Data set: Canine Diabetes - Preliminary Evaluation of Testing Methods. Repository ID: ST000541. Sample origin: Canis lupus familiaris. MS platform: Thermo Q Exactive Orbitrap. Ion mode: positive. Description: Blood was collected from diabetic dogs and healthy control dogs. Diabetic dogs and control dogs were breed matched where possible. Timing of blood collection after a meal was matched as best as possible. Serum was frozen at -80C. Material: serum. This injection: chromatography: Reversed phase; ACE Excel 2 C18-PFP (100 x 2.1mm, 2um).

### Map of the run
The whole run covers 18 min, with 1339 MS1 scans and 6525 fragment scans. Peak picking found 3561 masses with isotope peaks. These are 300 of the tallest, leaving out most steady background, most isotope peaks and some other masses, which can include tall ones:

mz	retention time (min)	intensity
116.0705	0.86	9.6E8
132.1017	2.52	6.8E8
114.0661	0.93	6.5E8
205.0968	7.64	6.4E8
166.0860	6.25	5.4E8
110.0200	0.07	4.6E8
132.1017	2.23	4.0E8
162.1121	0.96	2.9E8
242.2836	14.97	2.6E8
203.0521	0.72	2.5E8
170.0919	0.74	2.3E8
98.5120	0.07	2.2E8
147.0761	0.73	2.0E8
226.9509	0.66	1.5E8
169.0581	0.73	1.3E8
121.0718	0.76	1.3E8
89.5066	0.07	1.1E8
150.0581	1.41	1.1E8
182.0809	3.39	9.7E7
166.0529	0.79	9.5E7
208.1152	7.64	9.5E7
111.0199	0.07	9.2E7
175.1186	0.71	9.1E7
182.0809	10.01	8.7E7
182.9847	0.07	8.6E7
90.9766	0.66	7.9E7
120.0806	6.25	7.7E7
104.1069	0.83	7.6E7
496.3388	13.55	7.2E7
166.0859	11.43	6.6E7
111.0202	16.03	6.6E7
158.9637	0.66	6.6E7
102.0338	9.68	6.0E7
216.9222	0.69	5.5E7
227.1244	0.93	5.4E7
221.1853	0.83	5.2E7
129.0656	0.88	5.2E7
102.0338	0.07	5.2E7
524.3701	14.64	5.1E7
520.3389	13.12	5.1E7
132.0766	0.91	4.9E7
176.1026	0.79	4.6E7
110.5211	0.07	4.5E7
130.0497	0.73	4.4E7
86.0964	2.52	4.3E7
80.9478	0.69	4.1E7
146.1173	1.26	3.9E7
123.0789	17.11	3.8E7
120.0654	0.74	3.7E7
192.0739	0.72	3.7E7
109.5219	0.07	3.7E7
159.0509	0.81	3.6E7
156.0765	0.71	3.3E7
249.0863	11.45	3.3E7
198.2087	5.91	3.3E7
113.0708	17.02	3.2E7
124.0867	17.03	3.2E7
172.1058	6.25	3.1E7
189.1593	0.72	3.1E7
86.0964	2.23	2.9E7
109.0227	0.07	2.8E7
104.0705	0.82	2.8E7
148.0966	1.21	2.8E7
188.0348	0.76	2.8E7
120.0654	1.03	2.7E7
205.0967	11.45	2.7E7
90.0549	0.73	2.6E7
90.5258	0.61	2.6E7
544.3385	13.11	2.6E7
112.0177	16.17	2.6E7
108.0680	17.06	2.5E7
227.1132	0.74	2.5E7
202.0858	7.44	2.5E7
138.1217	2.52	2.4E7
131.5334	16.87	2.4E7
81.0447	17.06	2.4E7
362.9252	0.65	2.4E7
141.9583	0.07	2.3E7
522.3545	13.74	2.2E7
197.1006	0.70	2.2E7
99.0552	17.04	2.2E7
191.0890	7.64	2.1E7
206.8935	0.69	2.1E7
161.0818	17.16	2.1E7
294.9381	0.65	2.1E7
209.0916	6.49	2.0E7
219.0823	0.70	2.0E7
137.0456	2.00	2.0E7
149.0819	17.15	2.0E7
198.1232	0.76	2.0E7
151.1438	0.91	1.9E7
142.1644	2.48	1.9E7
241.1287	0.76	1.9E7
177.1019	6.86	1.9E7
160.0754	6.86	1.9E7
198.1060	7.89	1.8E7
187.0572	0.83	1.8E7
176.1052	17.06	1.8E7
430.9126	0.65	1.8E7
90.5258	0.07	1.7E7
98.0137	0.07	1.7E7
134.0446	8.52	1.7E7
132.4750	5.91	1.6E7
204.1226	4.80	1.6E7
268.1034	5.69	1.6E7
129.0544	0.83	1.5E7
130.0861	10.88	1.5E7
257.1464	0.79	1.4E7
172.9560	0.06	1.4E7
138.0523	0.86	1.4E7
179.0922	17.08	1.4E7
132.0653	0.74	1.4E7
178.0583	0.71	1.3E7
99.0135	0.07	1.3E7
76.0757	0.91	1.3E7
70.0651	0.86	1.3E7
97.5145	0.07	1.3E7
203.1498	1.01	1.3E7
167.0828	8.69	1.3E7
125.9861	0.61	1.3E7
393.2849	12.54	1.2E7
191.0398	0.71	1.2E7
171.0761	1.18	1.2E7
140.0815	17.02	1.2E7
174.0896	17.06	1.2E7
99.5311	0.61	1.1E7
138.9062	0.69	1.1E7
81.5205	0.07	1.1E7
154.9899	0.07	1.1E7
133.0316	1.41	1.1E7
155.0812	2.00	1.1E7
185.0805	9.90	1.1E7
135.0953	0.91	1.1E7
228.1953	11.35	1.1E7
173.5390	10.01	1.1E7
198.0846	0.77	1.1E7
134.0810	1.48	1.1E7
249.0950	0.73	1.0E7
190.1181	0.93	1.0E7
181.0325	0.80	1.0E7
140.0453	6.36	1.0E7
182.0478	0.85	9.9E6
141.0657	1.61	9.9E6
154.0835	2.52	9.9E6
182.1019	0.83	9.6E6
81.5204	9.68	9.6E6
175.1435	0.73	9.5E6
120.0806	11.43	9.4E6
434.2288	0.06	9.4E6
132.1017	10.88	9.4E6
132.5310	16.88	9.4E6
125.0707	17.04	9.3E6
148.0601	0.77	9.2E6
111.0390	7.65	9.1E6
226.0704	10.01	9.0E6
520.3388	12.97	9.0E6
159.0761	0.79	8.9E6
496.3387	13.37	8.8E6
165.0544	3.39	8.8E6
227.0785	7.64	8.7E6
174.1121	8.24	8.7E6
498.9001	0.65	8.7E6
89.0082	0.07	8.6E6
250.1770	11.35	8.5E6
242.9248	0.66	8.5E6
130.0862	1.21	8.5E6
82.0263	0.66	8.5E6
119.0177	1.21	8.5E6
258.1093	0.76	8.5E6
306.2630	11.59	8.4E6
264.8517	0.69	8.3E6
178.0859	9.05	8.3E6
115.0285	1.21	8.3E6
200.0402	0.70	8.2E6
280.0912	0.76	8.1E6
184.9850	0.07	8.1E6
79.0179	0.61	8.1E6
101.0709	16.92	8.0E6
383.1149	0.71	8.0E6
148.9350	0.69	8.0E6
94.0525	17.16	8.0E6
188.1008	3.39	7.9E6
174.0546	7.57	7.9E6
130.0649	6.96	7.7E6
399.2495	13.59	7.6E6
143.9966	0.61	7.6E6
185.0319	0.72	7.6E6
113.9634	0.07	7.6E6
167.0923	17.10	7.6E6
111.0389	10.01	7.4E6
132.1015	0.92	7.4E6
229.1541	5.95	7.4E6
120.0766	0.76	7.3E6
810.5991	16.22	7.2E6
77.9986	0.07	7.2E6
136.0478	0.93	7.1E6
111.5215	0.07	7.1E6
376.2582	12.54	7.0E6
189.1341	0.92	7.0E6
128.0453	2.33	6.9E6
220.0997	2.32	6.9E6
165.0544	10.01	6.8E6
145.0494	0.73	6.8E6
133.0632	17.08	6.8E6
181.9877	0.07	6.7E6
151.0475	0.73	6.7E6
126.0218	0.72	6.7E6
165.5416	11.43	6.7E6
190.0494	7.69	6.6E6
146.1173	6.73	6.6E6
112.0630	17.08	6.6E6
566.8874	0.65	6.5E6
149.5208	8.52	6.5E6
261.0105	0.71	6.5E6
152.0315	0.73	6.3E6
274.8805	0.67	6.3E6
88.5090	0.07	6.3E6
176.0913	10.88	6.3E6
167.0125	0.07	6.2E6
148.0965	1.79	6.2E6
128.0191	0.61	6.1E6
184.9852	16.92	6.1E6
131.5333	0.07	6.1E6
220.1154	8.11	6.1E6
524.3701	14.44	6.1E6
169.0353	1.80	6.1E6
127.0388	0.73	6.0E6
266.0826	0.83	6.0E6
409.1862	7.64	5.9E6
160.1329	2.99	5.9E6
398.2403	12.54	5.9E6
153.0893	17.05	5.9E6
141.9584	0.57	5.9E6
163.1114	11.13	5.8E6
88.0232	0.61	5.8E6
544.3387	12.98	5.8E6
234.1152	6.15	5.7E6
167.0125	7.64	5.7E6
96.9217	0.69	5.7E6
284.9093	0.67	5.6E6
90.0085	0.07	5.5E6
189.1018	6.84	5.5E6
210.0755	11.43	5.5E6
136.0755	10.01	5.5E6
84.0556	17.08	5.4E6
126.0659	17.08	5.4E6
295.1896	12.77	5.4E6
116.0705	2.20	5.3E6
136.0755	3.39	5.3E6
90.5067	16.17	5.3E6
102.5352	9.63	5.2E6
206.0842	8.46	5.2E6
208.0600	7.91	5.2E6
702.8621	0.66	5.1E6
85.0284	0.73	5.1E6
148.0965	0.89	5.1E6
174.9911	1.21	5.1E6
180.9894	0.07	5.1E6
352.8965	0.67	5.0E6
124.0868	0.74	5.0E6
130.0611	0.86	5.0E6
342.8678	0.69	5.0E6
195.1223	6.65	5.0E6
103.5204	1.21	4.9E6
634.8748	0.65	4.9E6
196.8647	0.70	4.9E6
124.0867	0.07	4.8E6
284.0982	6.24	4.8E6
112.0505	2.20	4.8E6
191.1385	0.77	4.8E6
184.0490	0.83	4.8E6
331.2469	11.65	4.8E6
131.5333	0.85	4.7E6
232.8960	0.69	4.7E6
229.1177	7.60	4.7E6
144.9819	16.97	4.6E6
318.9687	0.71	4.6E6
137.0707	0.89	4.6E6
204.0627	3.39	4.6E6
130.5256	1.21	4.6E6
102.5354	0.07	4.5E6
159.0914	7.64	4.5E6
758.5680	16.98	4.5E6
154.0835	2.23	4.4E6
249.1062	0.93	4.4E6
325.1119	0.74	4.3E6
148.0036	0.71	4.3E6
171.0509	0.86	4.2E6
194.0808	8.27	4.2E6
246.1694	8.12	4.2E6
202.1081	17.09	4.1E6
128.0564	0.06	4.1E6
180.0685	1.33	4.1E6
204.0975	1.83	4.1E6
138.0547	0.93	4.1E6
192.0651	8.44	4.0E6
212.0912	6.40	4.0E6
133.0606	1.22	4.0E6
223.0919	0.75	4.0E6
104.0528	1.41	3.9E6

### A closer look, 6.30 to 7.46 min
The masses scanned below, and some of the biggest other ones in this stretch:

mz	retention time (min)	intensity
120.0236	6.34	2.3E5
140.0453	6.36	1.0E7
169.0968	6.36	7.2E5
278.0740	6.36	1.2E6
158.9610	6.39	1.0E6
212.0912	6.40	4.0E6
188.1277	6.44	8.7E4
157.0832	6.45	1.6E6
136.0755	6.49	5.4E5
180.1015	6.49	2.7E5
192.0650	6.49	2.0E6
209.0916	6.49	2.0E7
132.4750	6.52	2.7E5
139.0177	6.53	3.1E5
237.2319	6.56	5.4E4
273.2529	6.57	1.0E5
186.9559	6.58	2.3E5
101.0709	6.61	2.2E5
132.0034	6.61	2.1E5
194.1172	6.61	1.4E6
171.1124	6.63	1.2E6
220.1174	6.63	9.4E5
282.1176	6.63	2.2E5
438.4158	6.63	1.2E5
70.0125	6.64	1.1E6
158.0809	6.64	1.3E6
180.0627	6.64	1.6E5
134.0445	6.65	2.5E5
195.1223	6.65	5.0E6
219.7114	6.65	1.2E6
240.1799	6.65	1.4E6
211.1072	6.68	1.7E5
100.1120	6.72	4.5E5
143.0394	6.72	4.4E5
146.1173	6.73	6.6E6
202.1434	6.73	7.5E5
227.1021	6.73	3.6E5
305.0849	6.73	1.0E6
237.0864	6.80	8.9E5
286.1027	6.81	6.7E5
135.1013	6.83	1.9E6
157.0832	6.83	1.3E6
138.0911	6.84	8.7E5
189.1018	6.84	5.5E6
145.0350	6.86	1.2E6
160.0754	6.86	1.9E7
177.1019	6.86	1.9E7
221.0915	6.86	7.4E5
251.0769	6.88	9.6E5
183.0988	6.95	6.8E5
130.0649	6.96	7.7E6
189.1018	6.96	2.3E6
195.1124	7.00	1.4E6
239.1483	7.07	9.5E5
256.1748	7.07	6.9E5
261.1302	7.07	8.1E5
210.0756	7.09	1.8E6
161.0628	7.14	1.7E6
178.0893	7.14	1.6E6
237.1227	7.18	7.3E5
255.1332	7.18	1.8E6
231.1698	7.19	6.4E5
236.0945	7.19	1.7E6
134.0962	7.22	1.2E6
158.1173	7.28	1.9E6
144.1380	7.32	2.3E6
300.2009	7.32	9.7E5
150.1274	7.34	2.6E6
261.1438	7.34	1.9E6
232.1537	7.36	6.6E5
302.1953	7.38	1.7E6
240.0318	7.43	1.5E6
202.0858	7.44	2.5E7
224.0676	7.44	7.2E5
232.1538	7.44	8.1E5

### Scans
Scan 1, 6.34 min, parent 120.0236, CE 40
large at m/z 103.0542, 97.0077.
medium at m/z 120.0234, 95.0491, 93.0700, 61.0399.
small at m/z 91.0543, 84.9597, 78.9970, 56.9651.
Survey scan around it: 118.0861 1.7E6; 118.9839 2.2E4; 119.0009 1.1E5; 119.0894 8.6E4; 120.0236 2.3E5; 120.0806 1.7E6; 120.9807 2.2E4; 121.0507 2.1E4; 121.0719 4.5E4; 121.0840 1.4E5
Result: Formula: undetermined. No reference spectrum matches. The spectrum may be mixed.

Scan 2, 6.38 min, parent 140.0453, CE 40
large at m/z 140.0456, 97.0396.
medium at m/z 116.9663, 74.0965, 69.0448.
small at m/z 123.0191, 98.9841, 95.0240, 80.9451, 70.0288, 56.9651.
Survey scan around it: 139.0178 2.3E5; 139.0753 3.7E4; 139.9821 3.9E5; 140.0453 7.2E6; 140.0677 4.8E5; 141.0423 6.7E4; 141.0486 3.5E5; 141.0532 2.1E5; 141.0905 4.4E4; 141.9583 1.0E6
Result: C5H6N3O2+; most likely C5H5N3O2 as [M+H]+. No structure assigned.
Ranked candidates for C5H5N3O2 [M+H]+:
- 5-Formyl-cytosine, Nc1[nH]c(=O)ncc1C=O, p=0.33
- 5-methanimidoyl-1H-pyrimidine-2,4-dione, N=Cc1c[nH]c(=O)[nH]c1=O, p=0.05
- 5-hydroxy-3,4-dihydro-1H-pyrrolo[2,3-d]imidazol-2-one, O=c1[nH]c2cc(O)[nH]c2[nH]1, p=0.04
- other, p=0.58
Peak assignments:
- 69.0448: C3H5N2+
- 97.0396: C4H5N2O+
- 123.0191: C5H3N2O2+
- 140.0456: C5H6N3O2+ precursor

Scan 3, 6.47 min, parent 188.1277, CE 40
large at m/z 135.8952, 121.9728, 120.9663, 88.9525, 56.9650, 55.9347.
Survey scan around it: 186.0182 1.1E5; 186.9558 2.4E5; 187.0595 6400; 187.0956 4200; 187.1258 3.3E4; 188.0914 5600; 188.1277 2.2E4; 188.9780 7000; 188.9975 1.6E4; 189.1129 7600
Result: Best ion formula, uncertain: C9H18NO3+. Much of the strong signal is not assigned to this ion.

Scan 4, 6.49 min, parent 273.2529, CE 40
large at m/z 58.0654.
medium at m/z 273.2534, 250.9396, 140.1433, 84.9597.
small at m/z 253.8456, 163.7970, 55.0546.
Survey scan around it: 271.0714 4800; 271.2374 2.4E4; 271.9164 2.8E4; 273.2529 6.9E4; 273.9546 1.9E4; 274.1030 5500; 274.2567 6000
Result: Best ion formula, uncertain: C15H33N2O2+.
Peak assignments:
- 55.0546: C4H7+
- 58.0654: C3H8N+
- 140.1433: C9H18N+
- 273.2534: C15H33N2O2+ precursor

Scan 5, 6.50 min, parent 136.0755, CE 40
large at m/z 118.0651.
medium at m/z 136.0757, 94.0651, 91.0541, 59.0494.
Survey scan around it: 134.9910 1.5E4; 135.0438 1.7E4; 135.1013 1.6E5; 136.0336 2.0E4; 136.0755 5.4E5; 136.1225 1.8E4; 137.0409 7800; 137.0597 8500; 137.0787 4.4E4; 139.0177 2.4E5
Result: Composition C8H10NO+; not identified further. Possibly formed in the source.
Peak assignments:
- 59.0494: C3H7O+
- 91.0541: C7H7+
- 94.0651: C6H8N+
- 118.0651: C8H8N+
- 136.0757: C8H10NO+ precursor

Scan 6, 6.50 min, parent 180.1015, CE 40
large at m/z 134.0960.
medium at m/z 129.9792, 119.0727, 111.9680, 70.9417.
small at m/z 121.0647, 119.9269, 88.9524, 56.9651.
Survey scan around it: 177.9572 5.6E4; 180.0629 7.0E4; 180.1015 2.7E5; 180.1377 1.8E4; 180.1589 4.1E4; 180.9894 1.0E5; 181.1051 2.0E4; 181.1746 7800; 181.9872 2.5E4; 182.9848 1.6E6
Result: C10H14NO2+; most likely C10H13NO2 as [M+H]+. No structure assigned.
Peak assignments:
- 119.0727: C8H9N+•
- 121.0647: C8H9O+
- 134.0960: C9H12N+

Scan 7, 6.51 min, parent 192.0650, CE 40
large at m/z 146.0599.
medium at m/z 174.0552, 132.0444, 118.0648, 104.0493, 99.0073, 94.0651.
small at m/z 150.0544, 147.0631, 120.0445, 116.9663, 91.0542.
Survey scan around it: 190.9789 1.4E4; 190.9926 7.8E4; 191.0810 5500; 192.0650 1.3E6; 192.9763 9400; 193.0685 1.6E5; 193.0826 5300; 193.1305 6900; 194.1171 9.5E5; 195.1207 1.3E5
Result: Composition C10H10NO3+; not identified further.
Peak assignments:
- 91.0542: C7H7+
- 94.0651: C6H8N+
- 99.0073: C4H3O3+
- 104.0493: C7H6N+
- 118.0648: C8H8N+
- 120.0445: C7H6NO+
- 132.0444: C8H6NO+
- 146.0599: C9H8NO+
- 150.0544: C8H8NO2+
- 174.0552: C10H8NO2+

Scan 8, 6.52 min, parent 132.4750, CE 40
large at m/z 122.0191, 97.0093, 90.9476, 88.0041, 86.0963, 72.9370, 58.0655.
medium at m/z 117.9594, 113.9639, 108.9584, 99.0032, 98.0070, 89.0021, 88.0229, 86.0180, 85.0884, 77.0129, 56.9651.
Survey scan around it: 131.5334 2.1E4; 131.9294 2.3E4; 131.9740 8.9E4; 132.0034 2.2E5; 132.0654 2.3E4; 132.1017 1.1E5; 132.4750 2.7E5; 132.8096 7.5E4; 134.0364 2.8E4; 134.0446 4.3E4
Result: Formula: undetermined. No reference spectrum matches. The spectrum may be mixed.

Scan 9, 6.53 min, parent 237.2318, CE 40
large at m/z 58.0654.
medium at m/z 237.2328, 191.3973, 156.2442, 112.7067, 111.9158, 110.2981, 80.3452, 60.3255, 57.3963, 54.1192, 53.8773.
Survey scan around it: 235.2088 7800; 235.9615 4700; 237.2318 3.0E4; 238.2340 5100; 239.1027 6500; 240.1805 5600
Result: Best ion formula, uncertain: C15H29N2+. A better scan would help confirm this. Much of the strong signal is not assigned to this ion.

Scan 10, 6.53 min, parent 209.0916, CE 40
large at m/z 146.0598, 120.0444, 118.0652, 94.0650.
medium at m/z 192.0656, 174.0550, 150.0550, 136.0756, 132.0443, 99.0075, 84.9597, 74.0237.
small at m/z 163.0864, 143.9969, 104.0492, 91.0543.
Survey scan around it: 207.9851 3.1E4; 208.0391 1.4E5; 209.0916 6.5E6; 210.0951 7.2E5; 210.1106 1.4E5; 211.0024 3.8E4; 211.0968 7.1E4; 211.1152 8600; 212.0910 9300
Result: Neutral formula C10H12N2O3 ([M+H]+); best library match Kynurenine, SMILES c1ccc(N)c(C(=O)CC(N)C(=O)O)c1.
Peak assignments:
- 74.0237: C2H4NO2+
- 94.0650: C6H8N+ (piece *c1ccccc1N)
- 99.0075: C4H3O3+
- 104.0492: C7H6N+
- 118.0652: C8H8N+
- 120.0444: C7H6NO+ (piece *C(=O)c1ccccc1N)
- 132.0443: C8H6NO+
- 136.0756: C8H10NO+ (piece *CC(=O)c1ccccc1N)
- 146.0598: C9H8NO+
- 150.0550: C8H8NO2+
- 174.0550: C10H8NO2+
- 192.0656: C10H10NO3+

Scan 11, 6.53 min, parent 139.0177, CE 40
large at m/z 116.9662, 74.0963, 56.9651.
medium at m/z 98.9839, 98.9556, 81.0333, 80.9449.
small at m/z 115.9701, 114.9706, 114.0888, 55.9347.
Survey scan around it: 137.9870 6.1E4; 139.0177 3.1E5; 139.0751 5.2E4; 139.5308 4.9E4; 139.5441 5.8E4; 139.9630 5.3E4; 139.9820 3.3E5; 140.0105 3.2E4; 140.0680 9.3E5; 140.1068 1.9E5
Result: Probably not a sample metabolite as such: calcium adduct ion, CaC4H7N2O+.

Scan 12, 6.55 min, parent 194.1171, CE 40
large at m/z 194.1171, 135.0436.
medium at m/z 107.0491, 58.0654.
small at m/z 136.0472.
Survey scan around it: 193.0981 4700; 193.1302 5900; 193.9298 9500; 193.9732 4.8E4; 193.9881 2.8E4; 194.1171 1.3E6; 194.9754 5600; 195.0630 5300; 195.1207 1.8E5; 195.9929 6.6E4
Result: [M]+ of C11H16NO2; best candidate, uncertain: (4-carboxyphenyl)methyl-trimethylazanium, C[N+](C)(C)Cc1ccc(C(=O)O)cc1.
Ranked candidates for C11H16NO2 [M]+:
- (4-carboxyphenyl)methyl-trimethylazanium, C[N+](C)(C)Cc1ccc(C(=O)O)cc1, p=0.57
- (3-carboxyphenyl)methyl-trimethylazanium, C[N+](C)(C)Cc1cccc(C(=O)O)c1, p=0.06
- other, p=0.37
Peak assignments:
- 58.0654: C3H8N+
- 107.0491: C7H7O+
- 135.0436: C8H7O2+
- 194.1171: C11H16NO2+ precursor

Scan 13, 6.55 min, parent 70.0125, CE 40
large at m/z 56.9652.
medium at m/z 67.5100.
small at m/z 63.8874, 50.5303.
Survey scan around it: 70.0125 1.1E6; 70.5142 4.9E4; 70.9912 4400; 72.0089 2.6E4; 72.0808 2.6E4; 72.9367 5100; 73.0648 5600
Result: Reads as inorganic or metal-containing ion. A better scan would help confirm this.

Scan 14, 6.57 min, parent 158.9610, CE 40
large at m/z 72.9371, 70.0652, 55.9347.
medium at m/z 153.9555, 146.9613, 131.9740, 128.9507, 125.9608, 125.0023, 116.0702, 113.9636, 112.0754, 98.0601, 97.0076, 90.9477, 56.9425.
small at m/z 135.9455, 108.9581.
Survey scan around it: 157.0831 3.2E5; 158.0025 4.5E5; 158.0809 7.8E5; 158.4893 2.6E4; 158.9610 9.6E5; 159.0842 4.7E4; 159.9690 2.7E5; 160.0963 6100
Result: Probably not a sample metabolite as such: iron adduct ion, FeC3H5NO3+.

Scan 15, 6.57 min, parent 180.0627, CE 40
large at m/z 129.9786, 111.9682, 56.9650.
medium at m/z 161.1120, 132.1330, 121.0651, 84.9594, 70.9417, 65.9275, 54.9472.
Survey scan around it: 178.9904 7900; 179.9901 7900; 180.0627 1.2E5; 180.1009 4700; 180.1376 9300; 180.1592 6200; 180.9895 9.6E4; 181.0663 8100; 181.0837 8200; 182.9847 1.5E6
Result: Composition C7H11NNaO3+; not identified further. Another ion of the same compound would help confirm this. Much of the strong signal is not assigned to this ion.

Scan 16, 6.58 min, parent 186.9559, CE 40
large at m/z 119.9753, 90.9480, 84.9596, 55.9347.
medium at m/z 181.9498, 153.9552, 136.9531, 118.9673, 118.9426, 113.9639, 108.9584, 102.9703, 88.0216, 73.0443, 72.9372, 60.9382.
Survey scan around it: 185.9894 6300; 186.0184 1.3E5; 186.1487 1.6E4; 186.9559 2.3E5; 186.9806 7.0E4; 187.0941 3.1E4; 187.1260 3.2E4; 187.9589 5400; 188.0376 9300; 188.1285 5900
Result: Reads as inorganic or metal-containing ion.

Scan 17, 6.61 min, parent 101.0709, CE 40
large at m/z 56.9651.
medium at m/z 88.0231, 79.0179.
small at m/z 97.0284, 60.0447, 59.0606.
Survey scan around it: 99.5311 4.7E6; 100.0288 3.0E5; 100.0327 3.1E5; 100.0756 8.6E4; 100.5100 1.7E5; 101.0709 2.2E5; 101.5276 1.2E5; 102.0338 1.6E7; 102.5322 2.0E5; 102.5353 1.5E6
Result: Best ion formula, uncertain: C4H9N2O+. This spectrum alone may not be enough to confirm it. Much of the strong signal is not assigned to this ion. The spectrum may be mixed.

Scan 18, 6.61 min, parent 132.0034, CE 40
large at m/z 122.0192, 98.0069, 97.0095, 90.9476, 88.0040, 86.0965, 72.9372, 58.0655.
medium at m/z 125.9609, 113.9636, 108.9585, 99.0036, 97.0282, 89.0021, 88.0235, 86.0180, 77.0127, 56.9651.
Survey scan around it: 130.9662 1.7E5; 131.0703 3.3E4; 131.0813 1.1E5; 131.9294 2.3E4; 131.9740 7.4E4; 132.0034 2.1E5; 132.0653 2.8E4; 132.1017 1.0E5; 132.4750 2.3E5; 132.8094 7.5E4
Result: Formula: undetermined. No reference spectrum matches. The spectrum may be mixed.

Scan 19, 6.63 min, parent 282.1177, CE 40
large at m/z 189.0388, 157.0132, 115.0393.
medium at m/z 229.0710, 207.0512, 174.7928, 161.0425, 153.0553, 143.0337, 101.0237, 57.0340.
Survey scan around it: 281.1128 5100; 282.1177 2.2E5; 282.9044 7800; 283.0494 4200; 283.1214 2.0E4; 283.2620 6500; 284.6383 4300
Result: C10H20NO8+; most likely C10H16O8 as [M+NH4]+. No structure assigned.
Peak assignments:
- 57.0340: C3H5O+
- 101.0237: C4H5O3+
- 115.0393: C5H7O3+
- 143.0337: C6H7O4+
- 153.0553: C8H9O3+
- 189.0388: C7H9O6+
- 229.0710: C10H13O6+

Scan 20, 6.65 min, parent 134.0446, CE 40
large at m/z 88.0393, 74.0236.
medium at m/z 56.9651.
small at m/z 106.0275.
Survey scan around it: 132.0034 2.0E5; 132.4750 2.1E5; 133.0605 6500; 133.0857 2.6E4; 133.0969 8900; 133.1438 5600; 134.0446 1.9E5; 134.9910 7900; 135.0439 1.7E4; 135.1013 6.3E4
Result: C4H7NO4, seen as [M+H]+; assigned to Aspartic acid, NC(CC(=O)O)C(=O)O.
Ranked candidates for C4H7NO4 [M+H]+:
- Aspartic acid, NC(CC(=O)O)C(=O)O, p=0.92
- other, p=0.08
Peak assignments:
- 74.0236: C2H4NO2+
- 88.0393: C3H6NO2+

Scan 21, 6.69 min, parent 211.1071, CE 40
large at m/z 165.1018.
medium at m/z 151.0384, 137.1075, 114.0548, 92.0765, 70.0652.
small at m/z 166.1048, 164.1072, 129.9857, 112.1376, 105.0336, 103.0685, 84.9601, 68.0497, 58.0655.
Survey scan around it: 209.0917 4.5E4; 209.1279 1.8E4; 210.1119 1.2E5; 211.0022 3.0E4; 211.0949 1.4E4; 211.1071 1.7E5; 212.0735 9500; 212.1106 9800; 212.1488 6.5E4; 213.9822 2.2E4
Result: C10H15N2O3+; most likely C10H14N2O3 as [M+H]+. No structure assigned. Class: Carboxylic acids and derivatives.
Ranked candidates for C10H14N2O3 [M+H]+:
- Pelopurin A, O=C1C2CCCN2C(=O)C2(O)CCCN12, p=0.24
- O=C(O)C1CCCN1C(=O)C1=NCCC1 (in silico), p=0.09
- other, p=0.67
Peak assignments:
- 58.0655: C3H8N+
- 68.0497: C4H6N+
- 70.0652: C4H8N+
- 105.0336: C7H5O+
- 114.0548: C5H8NO2+
- 137.1075: C8H13N2+
- 151.0384: C8H7O3+
- 165.1018: C9H13N2O+

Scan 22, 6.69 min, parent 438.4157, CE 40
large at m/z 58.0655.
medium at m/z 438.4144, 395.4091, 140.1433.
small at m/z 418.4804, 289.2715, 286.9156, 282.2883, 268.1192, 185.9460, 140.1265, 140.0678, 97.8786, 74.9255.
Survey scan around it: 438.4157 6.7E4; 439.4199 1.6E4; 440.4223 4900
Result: Formula: undetermined. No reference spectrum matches.

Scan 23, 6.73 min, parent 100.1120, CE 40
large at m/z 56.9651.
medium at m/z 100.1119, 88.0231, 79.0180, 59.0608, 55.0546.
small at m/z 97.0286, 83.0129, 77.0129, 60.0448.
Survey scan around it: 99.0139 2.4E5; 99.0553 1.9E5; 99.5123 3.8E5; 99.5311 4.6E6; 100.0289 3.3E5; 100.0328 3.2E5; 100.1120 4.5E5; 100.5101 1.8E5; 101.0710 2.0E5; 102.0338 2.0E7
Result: Composition C6H14N+; not identified further. Possibly formed in the source. Much of the strong signal is not assigned to this ion. The spectrum may be mixed.

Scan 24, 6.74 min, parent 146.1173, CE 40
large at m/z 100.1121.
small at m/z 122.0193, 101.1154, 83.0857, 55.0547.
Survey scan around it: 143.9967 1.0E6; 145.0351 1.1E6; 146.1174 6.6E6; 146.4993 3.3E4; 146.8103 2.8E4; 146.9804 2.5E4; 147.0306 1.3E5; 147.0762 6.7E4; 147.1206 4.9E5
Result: Composition C7H16NO2+; not identified further. Class: Carboxylic acids and derivatives.
Peak assignments:
- 55.0547: C4H7+
- 83.0857: C6H11+
- 100.1121: C6H14N+

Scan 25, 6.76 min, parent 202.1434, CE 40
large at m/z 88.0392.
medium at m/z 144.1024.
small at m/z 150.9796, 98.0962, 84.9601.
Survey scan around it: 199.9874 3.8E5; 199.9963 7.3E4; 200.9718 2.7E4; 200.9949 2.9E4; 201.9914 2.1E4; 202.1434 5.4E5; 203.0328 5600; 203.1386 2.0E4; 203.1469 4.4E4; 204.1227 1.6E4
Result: C10H20NO3+; most likely C10H19NO3 as [M+H]+. No structure assigned. Class: Carboxylic acids and derivatives.
Ranked candidates for C10H19NO3 [M+H]+:
- CC(=O)CCNC(CC(C)C)C(=O)O (in silico), p=0.21
- other, p=0.79
Peak assignments:
- 88.0392: C3H6NO2+
- 144.1024: C7H14NO2+

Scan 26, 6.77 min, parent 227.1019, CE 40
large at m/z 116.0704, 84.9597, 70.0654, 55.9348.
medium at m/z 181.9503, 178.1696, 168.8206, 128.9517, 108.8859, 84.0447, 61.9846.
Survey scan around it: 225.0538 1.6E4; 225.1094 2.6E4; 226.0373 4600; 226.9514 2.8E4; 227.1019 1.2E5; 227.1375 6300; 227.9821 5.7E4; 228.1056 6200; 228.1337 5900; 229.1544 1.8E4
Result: Composition C10H15N2O4+; not identified further. A better scan would help confirm this. Much of the strong signal is not assigned to this ion.

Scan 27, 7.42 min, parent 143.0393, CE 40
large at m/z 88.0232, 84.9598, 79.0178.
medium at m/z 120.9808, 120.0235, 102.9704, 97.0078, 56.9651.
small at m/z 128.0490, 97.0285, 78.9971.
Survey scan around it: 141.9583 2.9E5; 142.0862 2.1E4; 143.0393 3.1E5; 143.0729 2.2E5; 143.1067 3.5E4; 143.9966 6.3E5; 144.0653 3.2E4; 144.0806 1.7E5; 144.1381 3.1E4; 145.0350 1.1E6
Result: Formula: undetermined. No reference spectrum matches.

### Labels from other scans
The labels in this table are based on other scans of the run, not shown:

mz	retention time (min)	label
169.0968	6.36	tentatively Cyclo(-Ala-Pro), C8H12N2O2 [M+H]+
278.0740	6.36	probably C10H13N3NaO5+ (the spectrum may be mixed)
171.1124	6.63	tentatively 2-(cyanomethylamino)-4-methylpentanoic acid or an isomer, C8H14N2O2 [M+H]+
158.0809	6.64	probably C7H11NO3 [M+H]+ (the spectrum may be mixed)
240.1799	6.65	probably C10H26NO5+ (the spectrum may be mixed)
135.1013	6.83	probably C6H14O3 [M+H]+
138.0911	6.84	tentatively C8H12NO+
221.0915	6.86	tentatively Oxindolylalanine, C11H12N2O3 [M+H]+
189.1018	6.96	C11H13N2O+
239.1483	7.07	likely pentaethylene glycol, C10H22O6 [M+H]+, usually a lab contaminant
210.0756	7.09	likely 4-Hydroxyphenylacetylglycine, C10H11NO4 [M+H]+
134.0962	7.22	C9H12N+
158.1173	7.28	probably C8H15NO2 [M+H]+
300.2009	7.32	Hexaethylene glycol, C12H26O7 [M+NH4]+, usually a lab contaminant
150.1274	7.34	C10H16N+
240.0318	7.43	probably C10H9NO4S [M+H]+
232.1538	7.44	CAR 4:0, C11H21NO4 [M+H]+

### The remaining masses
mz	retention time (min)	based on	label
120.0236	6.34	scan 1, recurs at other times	unknown (perhaps background, or a peak's tail)
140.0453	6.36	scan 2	probably C5H5N3O2 [M+H]+
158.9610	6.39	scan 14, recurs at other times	probably an iron adduct ion (perhaps background, or a peak's tail)
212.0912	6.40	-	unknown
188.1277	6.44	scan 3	tentatively C9H18NO3+ (the spectrum may be mixed)
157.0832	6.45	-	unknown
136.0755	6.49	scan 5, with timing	C8H10NO+, probably an in-source fragment of the molecule that gives 209.0916 (putatively Kynurenine)
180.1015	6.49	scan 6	probably C10H13NO2 [M+H]+
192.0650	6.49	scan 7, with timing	probably [M+H-NH3]+ of the molecule that gives 209.0916 (putatively Kynurenine)
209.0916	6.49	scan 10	putatively Kynurenine, C10H12N2O3 [M+H]+
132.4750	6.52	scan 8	unknown
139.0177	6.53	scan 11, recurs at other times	probably a calcium adduct ion (perhaps background, or a peak's tail)
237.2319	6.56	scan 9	tentatively C15H29N2+ (the spectrum may be mixed)
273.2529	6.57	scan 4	tentatively C15H33N2O2+
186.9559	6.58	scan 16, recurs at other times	probably an inorganic or metal-containing ion (perhaps background, or a peak's tail)
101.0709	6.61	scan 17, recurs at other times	tentatively C4H9N2O+ (the spectrum may be mixed) (perhaps background, or a peak's tail)
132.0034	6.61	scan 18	unknown
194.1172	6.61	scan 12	tentatively (4-carboxyphenyl)methyl-trimethylazanium, C11H16NO2 [M]+, usually a lab contaminant
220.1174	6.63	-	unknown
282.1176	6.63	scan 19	probably C10H16O8 [M+NH4]+
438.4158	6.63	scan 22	unknown
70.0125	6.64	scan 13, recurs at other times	probably an inorganic or metal-containing ion (perhaps background, or a peak's tail)
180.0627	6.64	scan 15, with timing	probably [M+Na]+ of the molecule that gives 158.0809 (C7H11NO3)
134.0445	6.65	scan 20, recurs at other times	Aspartic acid, C4H7NO4 [M+H]+ (perhaps background, or a peak's tail)
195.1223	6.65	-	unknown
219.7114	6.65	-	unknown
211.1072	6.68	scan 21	probably C10H14N2O3 [M+H]+
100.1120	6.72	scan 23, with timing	C6H14N+, probably an in-source fragment of the molecule that gives 146.1173 (C7H16NO2+)
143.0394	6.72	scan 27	unknown
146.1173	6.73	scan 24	C7H16NO2+
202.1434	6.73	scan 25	probably C10H19NO3 [M+H]+
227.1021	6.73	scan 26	probably C10H15N2O4+ (the spectrum may be mixed)
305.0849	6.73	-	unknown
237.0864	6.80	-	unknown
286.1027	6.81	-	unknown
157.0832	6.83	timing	probably [M+Na]+ of the molecule that gives 135.1013 (C6H14O3)
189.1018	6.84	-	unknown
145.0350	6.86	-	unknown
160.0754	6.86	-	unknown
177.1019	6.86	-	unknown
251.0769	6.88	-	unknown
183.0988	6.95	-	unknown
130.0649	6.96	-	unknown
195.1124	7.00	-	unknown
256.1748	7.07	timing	probably [M+NH4]+ of the molecule that gives 239.1483 (likely pentaethylene glycol), usually a lab contaminant
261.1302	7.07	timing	probably [M+Na]+ of the molecule that gives 239.1483 (likely pentaethylene glycol), usually a lab contaminant
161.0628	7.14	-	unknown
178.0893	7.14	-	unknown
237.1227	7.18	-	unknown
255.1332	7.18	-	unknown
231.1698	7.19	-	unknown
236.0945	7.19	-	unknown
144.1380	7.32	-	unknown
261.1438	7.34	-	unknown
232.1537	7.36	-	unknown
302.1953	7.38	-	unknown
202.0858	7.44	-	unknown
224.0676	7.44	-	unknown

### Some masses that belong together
- At 6.49 min, 3 masses probably come from one molecule, putatively Kynurenine (C10H12N2O3): 209.0916 [M+H]+, 192.0650 [M+H-NH3]+ and 136.0755 fragment.
- At 6.64 min, 2 masses probably come from one molecule, C7H11NO3: 158.0809 [M+H]+ and 180.0627 [M+Na]+.
- At 6.83 min, 2 masses probably come from one molecule, C6H14O3: 135.1013 [M+H]+ and 157.0832 [M+Na]+.
- At 7.07 min, 3 masses probably come from one molecule, likely pentaethylene glycol (C10H22O6), usually a lab contaminant: 239.1483 [M+H]+, 261.1302 [M+Na]+ and 256.1748 [M+NH4]+.